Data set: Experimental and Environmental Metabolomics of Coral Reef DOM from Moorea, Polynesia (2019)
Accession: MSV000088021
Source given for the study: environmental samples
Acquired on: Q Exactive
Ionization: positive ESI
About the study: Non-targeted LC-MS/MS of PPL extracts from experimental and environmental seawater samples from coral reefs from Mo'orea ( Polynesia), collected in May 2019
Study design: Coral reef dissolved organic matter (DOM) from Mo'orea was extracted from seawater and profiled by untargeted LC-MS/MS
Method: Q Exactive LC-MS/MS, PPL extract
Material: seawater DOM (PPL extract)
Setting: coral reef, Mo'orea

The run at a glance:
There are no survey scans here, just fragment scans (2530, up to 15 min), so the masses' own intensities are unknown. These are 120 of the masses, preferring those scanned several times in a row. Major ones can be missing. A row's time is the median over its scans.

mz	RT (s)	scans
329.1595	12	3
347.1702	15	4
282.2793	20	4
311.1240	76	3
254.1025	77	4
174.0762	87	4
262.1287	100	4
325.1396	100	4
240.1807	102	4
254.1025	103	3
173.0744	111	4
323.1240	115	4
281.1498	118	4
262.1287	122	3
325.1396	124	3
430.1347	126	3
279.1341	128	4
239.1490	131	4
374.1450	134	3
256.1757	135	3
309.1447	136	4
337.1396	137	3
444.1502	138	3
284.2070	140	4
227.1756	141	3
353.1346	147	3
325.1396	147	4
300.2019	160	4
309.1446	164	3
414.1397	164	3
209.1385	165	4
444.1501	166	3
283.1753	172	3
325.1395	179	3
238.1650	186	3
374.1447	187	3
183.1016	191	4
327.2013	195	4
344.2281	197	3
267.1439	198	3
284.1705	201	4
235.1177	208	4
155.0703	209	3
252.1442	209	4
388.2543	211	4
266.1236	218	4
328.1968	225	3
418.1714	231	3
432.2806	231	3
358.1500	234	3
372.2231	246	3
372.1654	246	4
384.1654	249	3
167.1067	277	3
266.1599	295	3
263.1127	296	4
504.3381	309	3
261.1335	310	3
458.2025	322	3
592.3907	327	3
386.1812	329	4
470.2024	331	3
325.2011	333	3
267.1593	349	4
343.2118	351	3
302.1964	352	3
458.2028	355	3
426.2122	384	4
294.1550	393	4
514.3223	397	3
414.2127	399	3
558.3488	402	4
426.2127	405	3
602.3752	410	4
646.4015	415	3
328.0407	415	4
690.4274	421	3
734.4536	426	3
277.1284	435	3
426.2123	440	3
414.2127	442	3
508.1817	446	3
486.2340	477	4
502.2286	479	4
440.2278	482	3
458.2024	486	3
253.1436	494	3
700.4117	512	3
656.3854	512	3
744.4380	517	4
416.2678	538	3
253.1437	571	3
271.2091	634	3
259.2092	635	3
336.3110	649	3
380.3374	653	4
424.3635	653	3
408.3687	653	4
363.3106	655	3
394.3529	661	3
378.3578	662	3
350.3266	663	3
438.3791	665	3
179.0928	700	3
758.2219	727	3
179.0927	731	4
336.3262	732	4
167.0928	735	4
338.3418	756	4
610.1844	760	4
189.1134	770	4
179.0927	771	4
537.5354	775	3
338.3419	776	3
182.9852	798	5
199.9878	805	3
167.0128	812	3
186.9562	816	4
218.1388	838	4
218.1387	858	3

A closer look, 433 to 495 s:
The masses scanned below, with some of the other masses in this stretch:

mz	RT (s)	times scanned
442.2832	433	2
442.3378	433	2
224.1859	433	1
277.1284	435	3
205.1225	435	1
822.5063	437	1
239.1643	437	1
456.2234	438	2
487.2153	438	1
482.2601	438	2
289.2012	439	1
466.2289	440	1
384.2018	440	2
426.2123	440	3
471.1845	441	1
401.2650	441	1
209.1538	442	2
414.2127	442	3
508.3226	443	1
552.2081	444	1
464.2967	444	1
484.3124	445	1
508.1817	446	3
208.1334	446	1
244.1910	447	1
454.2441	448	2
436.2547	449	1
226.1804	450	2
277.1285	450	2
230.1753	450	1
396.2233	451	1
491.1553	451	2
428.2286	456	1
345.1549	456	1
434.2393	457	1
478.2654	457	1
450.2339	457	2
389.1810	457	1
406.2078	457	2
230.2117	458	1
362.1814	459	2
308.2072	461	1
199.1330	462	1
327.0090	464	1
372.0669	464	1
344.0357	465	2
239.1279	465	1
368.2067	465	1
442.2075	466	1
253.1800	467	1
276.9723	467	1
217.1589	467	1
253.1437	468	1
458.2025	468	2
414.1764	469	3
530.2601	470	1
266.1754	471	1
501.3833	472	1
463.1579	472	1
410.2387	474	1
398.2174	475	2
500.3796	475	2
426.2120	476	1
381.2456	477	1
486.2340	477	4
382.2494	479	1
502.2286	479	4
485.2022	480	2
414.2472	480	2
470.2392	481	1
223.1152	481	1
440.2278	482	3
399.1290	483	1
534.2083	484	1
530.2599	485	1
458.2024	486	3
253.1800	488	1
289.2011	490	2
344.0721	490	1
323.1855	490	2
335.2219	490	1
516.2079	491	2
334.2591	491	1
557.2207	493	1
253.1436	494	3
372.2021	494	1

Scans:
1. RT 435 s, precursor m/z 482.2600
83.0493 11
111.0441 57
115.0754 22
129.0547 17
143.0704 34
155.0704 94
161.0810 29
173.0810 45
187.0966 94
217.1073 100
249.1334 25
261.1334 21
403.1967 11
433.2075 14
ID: Ion C21H40NO11+, likely [M+NH4]+ of C21H36O11; structure open. Estimated probability 0.96.
Fragment ions:
83.0493 = C5H7O+
111.0441 = C6H7O2+
115.0754 = C6H11O2+
129.0547 = C6H9O3+
143.0704 = C7H11O3+
155.0704 = C8H11O3+
161.0810 = C7H13O4+
173.0810 = C8H13O4+
187.0966 = C9H15O4+
217.1073 = C10H17O5+
249.1334 = C11H21O6+
261.1334 = C12H21O6+
403.1967 = C19H31O9+
433.2075 = C20H33O10+

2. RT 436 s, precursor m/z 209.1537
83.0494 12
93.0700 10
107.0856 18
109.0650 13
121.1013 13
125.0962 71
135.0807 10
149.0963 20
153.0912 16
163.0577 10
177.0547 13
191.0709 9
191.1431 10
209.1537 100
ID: Ion C13H21O2+, likely [M+H]+ of C13H20O2; structure open. Estimated probability 0.76.
Fragment ions:
83.0494 = C5H7O+
93.0700 = C7H9+
107.0856 = C8H11+
109.0650 = C7H9O+
121.1013 = C9H13+ (C4H8O2 lost)
125.0962 = C8H13O+ (C5H8O lost)
135.0807 = C9H11O+ (C4H10O lost)
149.0963 = C10H13O+ (C3H8O lost)
153.0912 = C9H13O2+ (C4H8 lost)
191.1431 = C13H19O+ (H2O lost)
209.1537 = C13H21O2+ (precursor)

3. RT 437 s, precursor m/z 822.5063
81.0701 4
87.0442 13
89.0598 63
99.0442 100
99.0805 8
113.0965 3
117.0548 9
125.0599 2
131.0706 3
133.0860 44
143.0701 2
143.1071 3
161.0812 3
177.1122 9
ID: Ion C37H76NO18+, likely [M+NH4]+ of C37H72O18; structure open. Estimated probability 0.90.
Fragment ions:
81.0701 = C6H9+
87.0442 = C4H7O2+
89.0598 = C4H9O2+
99.0442 = C5H7O2+
99.0805 = C6H11O+
117.0548 = C5H9O3+
133.0860 = C6H13O3+
177.1122 = C8H17O4+

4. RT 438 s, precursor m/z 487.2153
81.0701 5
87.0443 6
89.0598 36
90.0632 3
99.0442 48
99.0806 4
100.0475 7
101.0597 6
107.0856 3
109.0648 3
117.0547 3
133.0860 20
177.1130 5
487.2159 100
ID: Elutes with scan 1, and together they fit one molecule, C21H36O11, as [M+NH4]+ there and [M+Na]+ here. That would make the ion C21H36NaO11+.
Fragment ions:
81.0701 = C6H9+
87.0443 = C4H7O2+
89.0598 = C4H9O2+
99.0442 = C5H7O2+
99.0806 = C6H11O+
101.0597 = C5H9O2+
107.0856 = C8H11+
109.0648 = C7H9O+
117.0547 = C5H9O3+
133.0860 = C6H13O3+
177.1130 = C8H17O4+
487.2159 = C21H36NaO11+ (precursor)

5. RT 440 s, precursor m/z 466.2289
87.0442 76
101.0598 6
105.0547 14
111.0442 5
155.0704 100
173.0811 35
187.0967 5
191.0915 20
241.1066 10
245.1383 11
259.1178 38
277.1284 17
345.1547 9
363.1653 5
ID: [M+NH4]+ of C20H32O11, probably CC(O)CC(=O)OC(C)CC(=O)OC(C)CC(=O)OC(C)CC(=O)OC(C)CC(=O)O. Estimated probability 0.73. Likely class: Carboxylic acids and derivatives.
Candidates for C20H32O11 [M+NH4]+, with the chance of each:
CC(O)CC(=O)OC(C)CC(=O)OC(C)CC(=O)OC(C)CC(=O)OC(C)CC(=O)O, p=0.73
not listed, p=0.27
Fragment ions:
87.0442 = C4H7O2+
101.0598 = C5H9O2+
105.0547 = C4H9O3+
111.0442 = C6H7O2+
155.0704 = C8H11O3+
173.0811 = C8H13O4+
187.0967 = C9H15O4+
191.0915 = C8H15O5+
241.1066 = C12H17O5+
245.1383 = C12H21O5+
259.1178 = C12H19O6+
277.1284 = C12H21O7+
345.1547 = C16H25O8+
363.1653 = C16H27O9+

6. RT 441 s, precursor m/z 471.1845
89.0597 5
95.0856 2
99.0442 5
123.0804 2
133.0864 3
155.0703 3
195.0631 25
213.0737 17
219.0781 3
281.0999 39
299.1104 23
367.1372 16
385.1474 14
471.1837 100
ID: Appears at about the same time as scan 5, and the two masses fit one molecule, C20H32O11, as [M+NH4]+ there and [M+Na]+ here. [M+Na]+ of C20H32O11, probably CC(O)CC(=O)OC(C)CC(=O)OC(C)CC(=O)OC(C)CC(=O)OC(C)CC(=O)O. Estimated probability 0.75. Likely class: Carboxylic acids and derivatives.
Candidates for C20H32O11 [M+Na]+, with the chance of each:
CC(O)CC(=O)OC(C)CC(=O)OC(C)CC(=O)OC(C)CC(=O)OC(C)CC(=O)O, p=0.75
not listed, p=0.25
Fragment ions:
89.0597 = C4H9O2+
95.0856 = C7H11+
99.0442 = C5H7O2+
123.0804 = C8H11O+
133.0864 = C6H13O3+ (*C(C)OC(=O)CC(C)O)
155.0703 = C8H11O3+
195.0631 = C8H12NaO4+
213.0737 = C8H14NaO5+
281.0999 = C12H18NaO6+
299.1104 = C12H20NaO7+
367.1372 = C16H24NaO8+
385.1474 = C16H26NaO9+ (C4H6O2 lost)
471.1837 = C20H32NaO11+ (precursor)

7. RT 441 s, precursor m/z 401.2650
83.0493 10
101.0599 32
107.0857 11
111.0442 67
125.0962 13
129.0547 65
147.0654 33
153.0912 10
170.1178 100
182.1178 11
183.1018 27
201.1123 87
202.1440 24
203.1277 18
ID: Ion formula probably C20H37N2O6+. Estimated probability 0.58. Likely class: Carboxylic acids and derivatives.
Fragment ions:
83.0493 = C5H7O+
101.0599 = C5H9O2+
107.0857 = C8H11+
111.0442 = C6H7O2+
125.0962 = C8H13O+
129.0547 = C6H9O3+
147.0654 = C6H11O4+
153.0912 = C9H13O2+
170.1178 = C9H16NO2+
182.1178 = C10H16NO2+
183.1018 = C10H15O3+
201.1123 = C10H17O4+
202.1440 = C10H20NO3+
203.1277 = C10H19O4+

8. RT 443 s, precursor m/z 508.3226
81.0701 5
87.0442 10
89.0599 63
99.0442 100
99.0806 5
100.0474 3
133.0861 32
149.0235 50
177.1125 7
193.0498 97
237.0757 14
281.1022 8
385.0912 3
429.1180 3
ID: Fragments with one fitting formula: 133.0861 C6H13O3+, 99.0806 C6H11O+, 99.0442 C5H7O2+, 89.0599 C4H9O2+, 87.0442 C4H7O2+, 81.0701 C6H9+. Possible markers: 133.0861 (polyethylene glycol unit), 89.0599 (polyethylene glycol unit). No confident formula. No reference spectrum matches.

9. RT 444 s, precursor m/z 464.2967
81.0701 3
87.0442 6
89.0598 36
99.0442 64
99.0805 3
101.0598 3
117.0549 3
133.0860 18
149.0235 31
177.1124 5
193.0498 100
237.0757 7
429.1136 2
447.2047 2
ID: Fragments with one fitting formula: 133.0860 C6H13O3+, 99.0442 C5H7O2+, 89.0598 C4H9O2+, 87.0442 C4H7O2+. Possible markers: 133.0860 (polyethylene glycol unit), 89.0598 (polyethylene glycol unit). No confident formula. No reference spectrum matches.

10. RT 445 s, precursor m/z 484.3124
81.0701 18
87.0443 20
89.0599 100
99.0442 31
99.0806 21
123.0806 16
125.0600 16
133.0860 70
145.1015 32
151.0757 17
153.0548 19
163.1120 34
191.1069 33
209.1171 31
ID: Ion C22H46NO10+, likely [M+NH4]+ of C22H42O10; structure open. Estimated probability 0.80.
Fragment ions:
81.0701 = C6H9+
87.0443 = C4H7O2+
89.0599 = C4H9O2+
99.0442 = C5H7O2+
99.0806 = C6H11O+
123.0806 = C8H11O+
125.0600 = C7H9O2+
133.0860 = C6H13O3+
145.1015 = C11H13+
151.0757 = C9H11O2+
153.0548 = C8H9O3+
163.1120 = C11H15O+
191.1069 = C12H15O2+
209.1171 = C12H17O3+

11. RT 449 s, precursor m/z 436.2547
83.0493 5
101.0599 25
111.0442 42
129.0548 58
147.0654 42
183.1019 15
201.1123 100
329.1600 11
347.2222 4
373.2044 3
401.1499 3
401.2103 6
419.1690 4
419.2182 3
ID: [M+NH4]+ of C20H34O9; best candidate, uncertain: (AA-BD)2 linear, O=C(O)CCCCC(=O)OCCCCOC(=O)CCCCC(=O)OCCCCO. Estimated probability 0.61.
Candidates for C20H34O9 [M+NH4]+, with the chance of each:
(AA-BD)2 linear, O=C(O)CCCCC(=O)OCCCCOC(=O)CCCCC(=O)OCCCCO, p=0.61
not listed, p=0.39
Fragment ions:
83.0493 = C5H7O+
101.0599 = C5H9O2+
111.0442 = C6H7O2+
129.0548 = C6H9O3+
147.0654 = C6H11O4+
183.1019 = C10H15O3+
201.1123 = C10H17O4+

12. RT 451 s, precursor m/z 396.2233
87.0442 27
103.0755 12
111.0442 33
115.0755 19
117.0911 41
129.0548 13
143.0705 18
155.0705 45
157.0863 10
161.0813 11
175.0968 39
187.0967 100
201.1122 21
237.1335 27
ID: Ion formula probably C17H34NO9+. Estimated probability 0.56.
Fragment ions:
87.0442 = C4H7O2+
103.0755 = C5H11O2+
111.0442 = C6H7O2+
115.0755 = C6H11O2+
117.0911 = C6H13O2+
129.0548 = C6H9O3+
143.0705 = C7H11O3+
155.0705 = C8H11O3+
157.0863 = C8H13O3+
161.0813 = C7H13O4+
175.0968 = C8H15O4+
187.0967 = C9H15O4+
201.1122 = C10H17O4+
237.1335 = C10H21O6+

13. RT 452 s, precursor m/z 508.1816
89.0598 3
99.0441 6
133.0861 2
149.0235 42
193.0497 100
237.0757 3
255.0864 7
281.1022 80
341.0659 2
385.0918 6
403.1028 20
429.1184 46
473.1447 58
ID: [M+NH4]+ of C24H26O11; a weak lead is O=C(OCCO)c1ccc(C(=O)OCCOC(=O)c2ccc(C(=O)OCCOCCO)cc2)cc1 or something close to it. Estimated probability 0.51.
Candidates for C24H26O11 [M+NH4]+, with the chance of each:
O=C(OCCO)c1ccc(C(=O)OCCOC(=O)c2ccc(C(=O)OCCOCCO)cc2)cc1, p=0.14
not listed, p=0.86
Fragment ions:
99.0441 = C5H7O2+
149.0235 = C8H5O3+
193.0497 = C10H9O4+
255.0864 = C12H15O6+
281.1022 = C14H17O6+
403.1028 = C20H19O9+
429.1184 = C22H21O9+
473.1447 = C24H25O10+ (H2O + NH3 lost)

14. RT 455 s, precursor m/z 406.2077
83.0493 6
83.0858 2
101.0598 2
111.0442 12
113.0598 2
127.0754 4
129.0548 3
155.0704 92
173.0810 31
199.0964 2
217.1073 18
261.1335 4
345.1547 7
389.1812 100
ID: [M+NH4]+ of C18H28O9; best candidate, uncertain: 1,4,7,14,17-pentaoxacyclotricosane-8,13,18,23-tetrone, O=C1CCCCC(=O)OCCOC(=O)CCCCC(=O)OCCOCCO1. Estimated probability 0.64. Likely class: Carboxylic acids and derivatives.
Candidates for C18H28O9 [M+NH4]+, with the chance of each:
1,4,7,14,17-pentaoxacyclotricosane-8,13,18,23-tetrone, O=C1CCCCC(=O)OCCOC(=O)CCCCC(=O)OCCOCCO1, p=0.64
not listed, p=0.36
Fragment ions:
83.0493 = C5H7O+
111.0442 = C6H7O2+
155.0704 = C8H11O3+
173.0810 = C8H13O4+
217.1073 = C10H17O5+
261.1335 = C12H21O6+
345.1547 = C16H25O8+ (C2H7NO lost)
389.1812 = C18H29O9+ (NH3 lost)

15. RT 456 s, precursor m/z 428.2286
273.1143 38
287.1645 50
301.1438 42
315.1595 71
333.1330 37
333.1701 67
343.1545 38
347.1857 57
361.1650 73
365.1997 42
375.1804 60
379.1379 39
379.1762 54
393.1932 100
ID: Ion C21H34NO8+, likely [M+NH4]+ of C21H30O8; structure open. Estimated probability 0.96.
Fragment ions:
287.1645 = C18H23O3+
301.1438 = C18H21O4+
315.1595 = C19H23O4+
333.1330 = C18H21O6+
333.1701 = C19H25O5+
343.1545 = C20H23O5+
347.1857 = C20H27O5+
361.1650 = C20H25O6+
375.1804 = C21H27O6+ (2 H2O + NH3 lost)
379.1762 = C20H27O7+

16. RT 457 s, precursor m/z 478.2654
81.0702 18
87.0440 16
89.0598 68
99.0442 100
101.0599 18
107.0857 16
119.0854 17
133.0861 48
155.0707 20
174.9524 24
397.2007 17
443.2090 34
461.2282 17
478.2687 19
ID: Ion C22H40NO10+, likely [M+NH4]+ of C22H36O10; structure open. A better scan would help confirm this. Estimated probability 0.77.
Fragment ions:
81.0702 = C6H9+
87.0440 = C4H7O2+
89.0598 = C4H9O2+
99.0442 = C5H7O2+
101.0599 = C5H9O2+
107.0857 = C8H11+
119.0854 = C9H11+
133.0861 = C6H13O3+
155.0707 = C8H11O3+
478.2687 = C22H40NO10+ (precursor)

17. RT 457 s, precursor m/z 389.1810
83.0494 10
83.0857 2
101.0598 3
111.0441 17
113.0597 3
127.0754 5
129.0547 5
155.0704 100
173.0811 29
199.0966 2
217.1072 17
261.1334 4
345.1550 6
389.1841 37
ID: Appears at about the same time as scan 14, and the two masses fit one molecule, C18H28O9, as [M+NH4]+ there and [M+H]+ here. [M+H]+ of C18H28O9; best candidate, uncertain: 1,4,7,14,17-pentaoxacyclotricosane-8,13,18,23-tetrone, O=C1CCCCC(=O)OCCOC(=O)CCCCC(=O)OCCOCCO1. Estimated probability 0.64.
Candidates for C18H28O9 [M+H]+, with the chance of each:
1,4,7,14,17-pentaoxacyclotricosane-8,13,18,23-tetrone, O=C1CCCCC(=O)OCCOC(=O)CCCCC(=O)OCCOCCO1, p=0.64
not listed, p=0.36
Fragment ions:
83.0494 = C5H7O+
111.0441 = C6H7O2+
127.0754 = C7H11O2+
129.0547 = C6H9O3+
155.0704 = C8H11O3+
173.0811 = C8H13O4+
217.1072 = C10H17O5+
345.1550 = C16H25O8+ (C2H4O lost)
389.1841 = C18H29O9+ (precursor)

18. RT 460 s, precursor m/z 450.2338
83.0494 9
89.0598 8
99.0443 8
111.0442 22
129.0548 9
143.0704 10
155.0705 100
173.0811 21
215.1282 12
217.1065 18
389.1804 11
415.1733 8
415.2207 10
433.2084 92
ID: [M+NH4]+ of C20H32O10; a weak lead is 1,4,7,14,17,20-hexaoxacyclohexacosane-8,13,21,26-tetrone, O=C1CCCCC(=O)OCCOCCOC(=O)CCCCC(=O)OCCOCCO1 or something close to it. Estimated probability 0.51. Likely class: Carboxylic acids and derivatives.
Candidates for C20H32O10 [M+NH4]+, with the chance of each:
1,4,7,14,17,20-hexaoxacyclohexacosane-8,13,21,26-tetrone, O=C1CCCCC(=O)OCCOCCOC(=O)CCCCC(=O)OCCOCCO1, p=0.33
not listed, p=0.67
Fragment ions:
83.0494 = C5H7O+
89.0598 = C4H9O2+
99.0443 = C5H7O2+
111.0442 = C6H7O2+
129.0548 = C6H9O3+
143.0704 = C7H11O3+
155.0705 = C8H11O3+
173.0811 = C8H13O4+
215.1282 = C11H19O4+
217.1065 = C10H17O5+
389.1804 = C18H29O9+ (C2H7NO lost)
415.2207 = C20H33NO8+•
433.2084 = C20H33O10+ (NH3 lost)

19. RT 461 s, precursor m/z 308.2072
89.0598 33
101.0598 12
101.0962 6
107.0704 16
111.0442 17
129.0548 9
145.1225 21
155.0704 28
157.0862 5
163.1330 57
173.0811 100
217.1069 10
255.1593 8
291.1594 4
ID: Composition C14H30NO6+; not identified further. Estimated probability 1.00.
Fragment ions:
89.0598 = C4H9O2+
101.0598 = C5H9O2+
101.0962 = C6H13O+
107.0704 = C4H11O3+
111.0442 = C6H7O2+
129.0548 = C6H9O3+
145.1225 = C8H17O2+
155.0704 = C8H11O3+
157.0862 = C8H13O3+
163.1330 = C8H19O3+
255.1593 = C14H23O4+ (2 H2O + NH3 lost)

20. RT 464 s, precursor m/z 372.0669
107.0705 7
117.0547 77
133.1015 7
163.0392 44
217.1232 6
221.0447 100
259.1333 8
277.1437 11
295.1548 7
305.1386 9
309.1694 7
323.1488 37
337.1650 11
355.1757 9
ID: Fragments with one fitting formula: 133.1015 C10H13+, 117.0547 C5H9O3+, 107.0705 C4H11O3+. Ranked ion formulas (unconfirmed): C16H19ClNO5S+, score 0.11; C15H19NO6PS+, score 0.10. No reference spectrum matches.

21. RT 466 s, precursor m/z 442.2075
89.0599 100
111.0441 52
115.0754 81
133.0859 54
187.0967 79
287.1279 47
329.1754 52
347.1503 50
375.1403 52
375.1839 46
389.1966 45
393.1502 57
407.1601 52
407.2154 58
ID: Ion formula probably C21H32NO9+. Estimated probability 0.56.
Fragment ions:
89.0599 = C4H9O2+
111.0441 = C6H7O2+
115.0754 = C6H11O2+
133.0859 = C6H13O3+
187.0967 = C9H15O4+
329.1754 = C20H25O4+
347.1503 = C19H23O6+

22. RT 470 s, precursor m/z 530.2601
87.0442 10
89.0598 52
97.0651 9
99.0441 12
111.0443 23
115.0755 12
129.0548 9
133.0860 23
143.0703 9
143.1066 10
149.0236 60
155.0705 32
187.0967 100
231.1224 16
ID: Ion C25H40NO11+, likely [M+NH4]+ of C25H36O11; structure open. Estimated probability 0.82.
Fragment ions:
87.0442 = C4H7O2+
89.0598 = C4H9O2+
97.0651 = C6H9O+
99.0441 = C5H7O2+
111.0443 = C6H7O2+
115.0755 = C6H11O2+
129.0548 = C6H9O3+
133.0860 = C6H13O3+
143.0703 = C7H11O3+
143.1066 = C8H15O2+
149.0236 = C8H5O3+
155.0705 = C8H11O3+
187.0967 = C9H15O4+
231.1224 = C11H19O5+

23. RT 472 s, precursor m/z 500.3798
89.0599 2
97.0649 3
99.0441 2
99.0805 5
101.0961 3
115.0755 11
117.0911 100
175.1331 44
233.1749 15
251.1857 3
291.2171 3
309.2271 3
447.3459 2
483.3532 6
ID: [M+NH4]+ of C24H50O9, probably PPG (8), CC(O)COC(C)COC(C)COC(C)COC(C)COC(C)COC(C)COC(C)CO. Estimated probability 0.77. Likely class: Organooxygen compounds.
Candidates for C24H50O9 [M+NH4]+, with the chance of each:
PPG (8), CC(O)COC(C)COC(C)COC(C)COC(C)COC(C)COC(C)COC(C)CO, p=0.77
OCCCOCCCOCCCOCCCOCCCOCCCOCCCOCCCO, p=0.05
CC(O)COC(C)COC(C)COC(C)COCC(C)OCC(C)OCC(C)OCC(C)O, p=0.04
not listed, p=0.14
Fragment ions:
99.0805 = C6H11O+
115.0755 = C6H11O2+
117.0911 = C6H13O2+
175.1331 = C9H19O3+
233.1749 = C12H25O4+
483.3532 = C24H51O9+ (NH3 lost)

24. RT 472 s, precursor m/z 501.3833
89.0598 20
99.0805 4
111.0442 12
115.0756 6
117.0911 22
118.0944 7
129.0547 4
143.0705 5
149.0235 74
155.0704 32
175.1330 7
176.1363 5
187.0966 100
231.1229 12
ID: Fragments with one fitting formula: 155.0704 C8H11O3+, 143.0705 C7H11O3+, 117.0911 C6H13O2+, 115.0756 C6H11O2+, 111.0442 C6H7O2+, 89.0598 C4H9O2+. Possible markers: 89.0598 (polyethylene glycol unit). No confident formula. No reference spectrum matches.

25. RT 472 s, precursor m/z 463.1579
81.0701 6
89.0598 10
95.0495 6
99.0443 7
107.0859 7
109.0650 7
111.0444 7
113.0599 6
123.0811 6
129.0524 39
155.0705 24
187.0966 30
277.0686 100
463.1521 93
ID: Fragments with one fitting formula: 155.0705 C8H11O3+, 123.0811 C8H11O+, 113.0599 C6H9O2+, 111.0444 C6H7O2+, 109.0650 C7H9O+, 107.0859 C8H11+, 99.0443 C5H7O2+, 95.0495 C6H7O+, 89.0598 C4H9O2+, 81.0701 C6H9+. Ranked ion formulas (unconfirmed): C21H28NaO10+, score 0.40. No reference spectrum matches.

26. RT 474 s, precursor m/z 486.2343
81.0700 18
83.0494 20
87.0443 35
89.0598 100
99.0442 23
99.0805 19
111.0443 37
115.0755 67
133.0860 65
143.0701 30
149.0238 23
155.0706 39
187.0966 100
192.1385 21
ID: Ion formula probably C23H36NO10+. Estimated probability 0.75.
Fragment ions:
81.0700 = C6H9+
83.0494 = C5H7O+
87.0443 = C4H7O2+
89.0598 = C4H9O2+
99.0442 = C5H7O2+
99.0805 = C6H11O+
111.0443 = C6H7O2+
115.0755 = C6H11O2+
133.0860 = C6H13O3+
143.0701 = C7H11O3+
149.0238 = C8H5O3+
155.0706 = C8H11O3+
187.0966 = C9H15O4+
192.1385 = C12H18NO+

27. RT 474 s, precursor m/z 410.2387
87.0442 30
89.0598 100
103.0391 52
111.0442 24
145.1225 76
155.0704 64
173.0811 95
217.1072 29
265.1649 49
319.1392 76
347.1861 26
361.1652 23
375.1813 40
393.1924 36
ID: Ion formula probably C18H36NO9+. Estimated probability 0.73.
Fragment ions:
87.0442 = C4H7O2+
89.0598 = C4H9O2+
103.0391 = C4H7O3+
111.0442 = C6H7O2+
145.1225 = C8H17O2+
155.0704 = C8H11O3+
173.0811 = C8H13O4+
217.1072 = C10H17O5+
265.1649 = C12H25O6+

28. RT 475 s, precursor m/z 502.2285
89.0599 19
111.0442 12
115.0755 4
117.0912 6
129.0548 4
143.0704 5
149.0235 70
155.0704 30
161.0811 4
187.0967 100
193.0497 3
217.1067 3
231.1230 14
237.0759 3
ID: Ion C23H36NO11+, likely [M+NH4]+ of C23H32O11; structure open. Estimated probability 0.88.
Fragment ions:
89.0599 = C4H9O2+
111.0442 = C6H7O2+
115.0755 = C6H11O2+
117.0912 = C6H13O2+
129.0548 = C6H9O3+
143.0704 = C7H11O3+
149.0235 = C8H5O3+
155.0704 = C8H11O3+
187.0967 = C9H15O4+
231.1230 = C11H19O5+

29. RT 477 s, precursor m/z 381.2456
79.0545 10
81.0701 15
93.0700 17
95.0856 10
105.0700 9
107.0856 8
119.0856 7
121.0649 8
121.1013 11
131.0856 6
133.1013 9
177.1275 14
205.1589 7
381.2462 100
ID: Fragments with one fitting formula: 133.1013 C10H13+, 131.0856 C10H11+, 121.1013 C9H13+, 121.0649 C8H9O+, 119.0856 C9H11+, 107.0856 C8H11+, 105.0700 C8H9+, 95.0856 C7H11+, 93.0700 C7H9+, 81.0701 C6H9+, 79.0545 C6H7+. Ranked ion formulas (unconfirmed): C22H37O3S+, score 0.40. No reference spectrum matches.

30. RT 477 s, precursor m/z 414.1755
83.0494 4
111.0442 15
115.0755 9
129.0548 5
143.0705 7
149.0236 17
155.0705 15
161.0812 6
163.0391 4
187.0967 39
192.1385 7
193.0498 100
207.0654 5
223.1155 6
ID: Ion C19H28NO9+, likely [M+NH4]+ of C19H24O9; structure open. Estimated probability 0.78.
Fragment ions:
111.0442 = C6H7O2+
115.0755 = C6H11O2+
129.0548 = C6H9O3+
143.0705 = C7H11O3+
149.0236 = C8H5O3+
155.0705 = C8H11O3+
161.0812 = C7H13O4+
187.0967 = C9H15O4+
192.1385 = C12H18NO+
193.0498 = C10H9O4+
207.0654 = C11H11O4+

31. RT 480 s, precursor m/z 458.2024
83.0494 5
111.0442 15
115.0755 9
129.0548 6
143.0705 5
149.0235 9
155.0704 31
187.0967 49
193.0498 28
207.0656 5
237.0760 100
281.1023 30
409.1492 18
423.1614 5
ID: Ion C21H32NO10+, likely [M+NH4]+ of C21H28O10; structure open. Estimated probability 0.87.
Fragment ions:
83.0494 = C5H7O+
111.0442 = C6H7O2+
115.0755 = C6H11O2+
129.0548 = C6H9O3+
143.0705 = C7H11O3+
149.0235 = C8H5O3+
155.0704 = C8H11O3+
187.0967 = C9H15O4+
193.0498 = C10H9O4+
207.0656 = C11H11O4+
237.0760 = C12H13O5+
281.1023 = C14H17O6+
409.1492 = C20H25O9+

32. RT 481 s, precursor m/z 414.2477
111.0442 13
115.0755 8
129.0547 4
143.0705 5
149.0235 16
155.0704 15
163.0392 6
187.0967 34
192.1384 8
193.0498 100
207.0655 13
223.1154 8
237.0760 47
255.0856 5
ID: Ion formula probably C21H36NO7+. A better scan would help confirm this. Estimated probability 0.65.
Fragment ions:
111.0442 = C6H7O2+
115.0755 = C6H11O2+
129.0547 = C6H9O3+
143.0705 = C7H11O3+
149.0235 = C8H5O3+
155.0704 = C8H11O3+
163.0392 = C9H7O3+
187.0967 = C9H15O4+
192.1384 = C12H18NO+
193.0498 = C10H9O4+
207.0655 = C11H11O4+
255.0856 = C12H15O6+

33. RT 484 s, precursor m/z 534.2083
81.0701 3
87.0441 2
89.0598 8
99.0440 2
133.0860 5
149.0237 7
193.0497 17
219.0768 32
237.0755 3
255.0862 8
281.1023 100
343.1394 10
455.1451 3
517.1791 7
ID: Ion formula probably C25H32N3O10+. Estimated probability 0.54.
Fragment ions:
89.0598 = C4H9O2+
133.0860 = C6H13O3+
149.0237 = C8H5O3+
193.0497 = C10H9O4+
219.0768 = C11H11N2O3+
255.0862 = C12H15O6+
281.1023 = C14H17O6+
343.1394 = C16H23O8+

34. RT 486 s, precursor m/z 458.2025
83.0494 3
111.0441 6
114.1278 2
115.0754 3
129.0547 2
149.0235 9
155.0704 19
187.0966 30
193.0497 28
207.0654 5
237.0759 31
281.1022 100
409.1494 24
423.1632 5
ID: Ion C21H32NO10+, likely [M+NH4]+ of C21H28O10; structure open. Estimated probability 0.87.
Fragment ions:
111.0441 = C6H7O2+
149.0235 = C8H5O3+
155.0704 = C8H11O3+
187.0966 = C9H15O4+
193.0497 = C10H9O4+
207.0654 = C11H11O4+
237.0759 = C12H13O5+
281.1022 = C14H17O6+
409.1494 = C20H25O9+

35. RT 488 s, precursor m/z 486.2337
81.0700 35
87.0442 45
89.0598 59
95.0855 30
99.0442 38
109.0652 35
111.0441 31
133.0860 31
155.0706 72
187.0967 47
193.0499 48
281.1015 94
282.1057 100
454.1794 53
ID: Ion formula probably C23H36NO10+. Estimated probability 0.53.
Fragment ions:
81.0700 = C6H9+
87.0442 = C4H7O2+
89.0598 = C4H9O2+
95.0855 = C7H11+
99.0442 = C5H7O2+
109.0652 = C7H9O+
111.0441 = C6H7O2+
133.0860 = C6H13O3+
155.0706 = C8H11O3+
187.0967 = C9H15O4+
193.0499 = C10H9O4+
281.1015 = C14H17O6+

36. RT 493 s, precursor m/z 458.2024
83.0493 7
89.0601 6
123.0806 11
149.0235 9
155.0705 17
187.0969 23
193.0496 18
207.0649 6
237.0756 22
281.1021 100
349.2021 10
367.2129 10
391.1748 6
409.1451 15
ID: Ion C21H32NO10+, likely [M+NH4]+ of C21H28O10; structure open. Estimated probability 0.89.
Fragment ions:
83.0493 = C5H7O+
89.0601 = C4H9O2+
123.0806 = C8H11O+
149.0235 = C8H5O3+
155.0705 = C8H11O3+
187.0969 = C9H15O4+
193.0496 = C10H9O4+
207.0649 = C11H11O4+
237.0756 = C12H13O5+
281.1021 = C14H17O6+
349.2021 = C20H29O5+
367.2129 = C20H31O6+ (CHNO4 lost)

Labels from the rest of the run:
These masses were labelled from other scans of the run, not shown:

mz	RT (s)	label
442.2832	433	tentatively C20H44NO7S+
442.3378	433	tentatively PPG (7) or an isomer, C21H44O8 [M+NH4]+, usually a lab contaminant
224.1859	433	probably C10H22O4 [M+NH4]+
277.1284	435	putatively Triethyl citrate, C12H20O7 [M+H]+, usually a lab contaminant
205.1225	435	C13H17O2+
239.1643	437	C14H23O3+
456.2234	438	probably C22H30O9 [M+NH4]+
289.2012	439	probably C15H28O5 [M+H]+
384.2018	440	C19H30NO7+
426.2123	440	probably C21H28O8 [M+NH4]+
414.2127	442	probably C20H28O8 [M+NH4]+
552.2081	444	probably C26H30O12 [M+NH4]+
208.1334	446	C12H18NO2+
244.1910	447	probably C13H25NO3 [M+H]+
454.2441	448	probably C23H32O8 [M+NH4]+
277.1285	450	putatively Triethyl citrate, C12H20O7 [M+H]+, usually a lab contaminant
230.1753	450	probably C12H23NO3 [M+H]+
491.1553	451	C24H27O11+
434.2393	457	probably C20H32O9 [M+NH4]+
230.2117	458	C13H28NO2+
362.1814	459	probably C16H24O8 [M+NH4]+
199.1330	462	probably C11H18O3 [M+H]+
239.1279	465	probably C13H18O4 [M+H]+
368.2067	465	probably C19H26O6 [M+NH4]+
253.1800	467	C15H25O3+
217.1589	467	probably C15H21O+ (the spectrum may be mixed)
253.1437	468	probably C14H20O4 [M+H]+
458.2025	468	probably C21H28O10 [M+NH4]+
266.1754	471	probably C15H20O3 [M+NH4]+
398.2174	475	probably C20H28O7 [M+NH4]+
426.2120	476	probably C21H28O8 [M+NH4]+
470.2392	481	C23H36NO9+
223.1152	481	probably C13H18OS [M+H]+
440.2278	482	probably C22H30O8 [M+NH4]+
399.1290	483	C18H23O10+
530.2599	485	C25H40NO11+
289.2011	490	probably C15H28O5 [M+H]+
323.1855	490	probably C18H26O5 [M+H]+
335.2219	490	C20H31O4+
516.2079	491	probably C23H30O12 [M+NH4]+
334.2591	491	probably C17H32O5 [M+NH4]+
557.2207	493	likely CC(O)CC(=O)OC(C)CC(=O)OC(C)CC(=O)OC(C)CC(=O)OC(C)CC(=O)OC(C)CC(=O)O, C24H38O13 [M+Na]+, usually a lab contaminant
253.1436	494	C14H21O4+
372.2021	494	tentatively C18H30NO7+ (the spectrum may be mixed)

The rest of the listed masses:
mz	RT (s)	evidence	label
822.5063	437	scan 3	probably C37H72O18 [M+NH4]+, in a PEG-type series, so probably a contaminant
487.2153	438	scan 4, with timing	probably [M+Na]+ of the molecule that gives 482.2601 (C21H36O11)
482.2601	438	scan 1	probably C21H36O11 [M+NH4]+
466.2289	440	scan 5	likely CC(O)CC(=O)OC(C)CC(=O)OC(C)CC(=O)OC(C)CC(=O)OC(C)CC(=O)O, C20H32O11 [M+NH4]+
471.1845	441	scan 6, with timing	probably [M+Na]+ of the molecule that gives 466.2289 (C20H32O11)
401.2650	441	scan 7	tentatively C20H37N2O6+
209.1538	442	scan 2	probably C13H20O2 [M+H]+
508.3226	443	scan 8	unknown
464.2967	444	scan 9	unknown
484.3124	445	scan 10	probably C22H42O10 [M+NH4]+
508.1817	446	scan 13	tentatively O=C(OCCO)c1ccc(C(=O)OCCOC(=O)c2ccc(C(=O)OCCOCCO)cc2)cc1 or an isomer, C24H26O11 [M+NH4]+, usually a lab contaminant
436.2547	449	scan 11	tentatively (AA-BD)2 linear, C20H34O9 [M+NH4]+, usually a lab contaminant
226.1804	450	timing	probably [M+H-H2O]+ of the molecule that gives 244.1910 (C13H25NO3)
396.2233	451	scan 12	tentatively C17H34NO9+
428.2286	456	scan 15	probably C21H30O8 [M+NH4]+
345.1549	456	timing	probably [M+H]+ of the molecule that gives 362.1814 (C16H24O8)
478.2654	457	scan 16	probably C22H36O10 [M+NH4]+
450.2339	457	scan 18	tentatively 1,4,7,14,17,20-hexaoxacyclohexacosane-8,13,21,26-tetrone or an isomer, C20H32O10 [M+NH4]+, usually a lab contaminant
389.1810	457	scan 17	tentatively 1,4,7,14,17-pentaoxacyclotricosane-8,13,18,23-tetrone, C18H28O9 [M+H]+, usually a lab contaminant
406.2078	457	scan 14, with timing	probably [M+NH4]+ of the molecule that gives 389.1810 (C18H28O9), usually a lab contaminant
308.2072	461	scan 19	C14H30NO6+
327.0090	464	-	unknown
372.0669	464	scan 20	unknown
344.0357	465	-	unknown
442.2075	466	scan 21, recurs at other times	tentatively C21H32NO9+ (perhaps background, or a peak's tail)
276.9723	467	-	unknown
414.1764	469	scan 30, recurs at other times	probably C19H24O9 [M+NH4]+ (perhaps background, or a peak's tail)
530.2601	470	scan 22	probably C25H36O11 [M+NH4]+
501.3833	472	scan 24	unknown
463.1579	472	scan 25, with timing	probably [M+Na]+ of the molecule that gives 458.2025 (C21H28O10)
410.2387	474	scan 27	tentatively C18H36NO9+
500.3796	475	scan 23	likely PPG (8), C24H50O9 [M+NH4]+, usually a lab contaminant
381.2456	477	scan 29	unknown
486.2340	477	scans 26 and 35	tentatively C23H36NO10+
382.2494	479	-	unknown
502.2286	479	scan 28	probably C23H32O11 [M+NH4]+
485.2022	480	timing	probably [M+H]+ of the molecule that gives 502.2286 (C23H32O11)
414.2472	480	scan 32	tentatively C21H36NO7+
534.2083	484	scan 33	tentatively C25H32N3O10+
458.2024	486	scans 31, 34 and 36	probably C21H28O10 [M+NH4]+
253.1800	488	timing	probably [M+H-2H2O]+ of the molecule that gives 289.2011 (C15H28O5)
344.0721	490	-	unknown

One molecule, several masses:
- At 438 s, 2 masses probably come from one molecule, C21H36O11: 482.2601 [M+NH4]+ and 487.2153 [M+Na]+.
- At 440 s, 2 masses probably come from one molecule, likely CC(O)CC(=O)OC(C)CC(=O)OC(C)CC(=O)OC(C)CC(=O)OC(C)CC(=O)O (C20H32O11): 466.2289 [M+NH4]+ and 471.1845 [M+Na]+.
- At 447 s, 2 masses probably come from one molecule, C13H25NO3: 244.1910 [M+H]+ and 226.1804 [M+H-H2O]+.
- At 457 s, 2 masses probably come from one molecule, tentatively 1,4,7,14,17-pentaoxacyclotricosane-8,13,18,23-tetrone (C18H28O9), usually a lab contaminant: 389.1810 [M+H]+ and 406.2078 [M+NH4]+.
- At 459 s, 2 masses probably come from one molecule, C16H24O8: 362.1814 [M+NH4]+ and 345.1549 [M+H]+.
- At 468 s, 2 masses probably come from one molecule, C21H28O10: 458.2025 [M+NH4]+ and 463.1579 [M+Na]+.
- At 479 s, 2 masses probably come from one molecule, C23H32O11: 502.2286 [M+NH4]+ and 485.2022 [M+H]+.
- At 490 s, 2 masses probably come from one molecule, C15H28O5: 289.2011 [M+H]+ and 253.1800 [M+H-2H2O]+.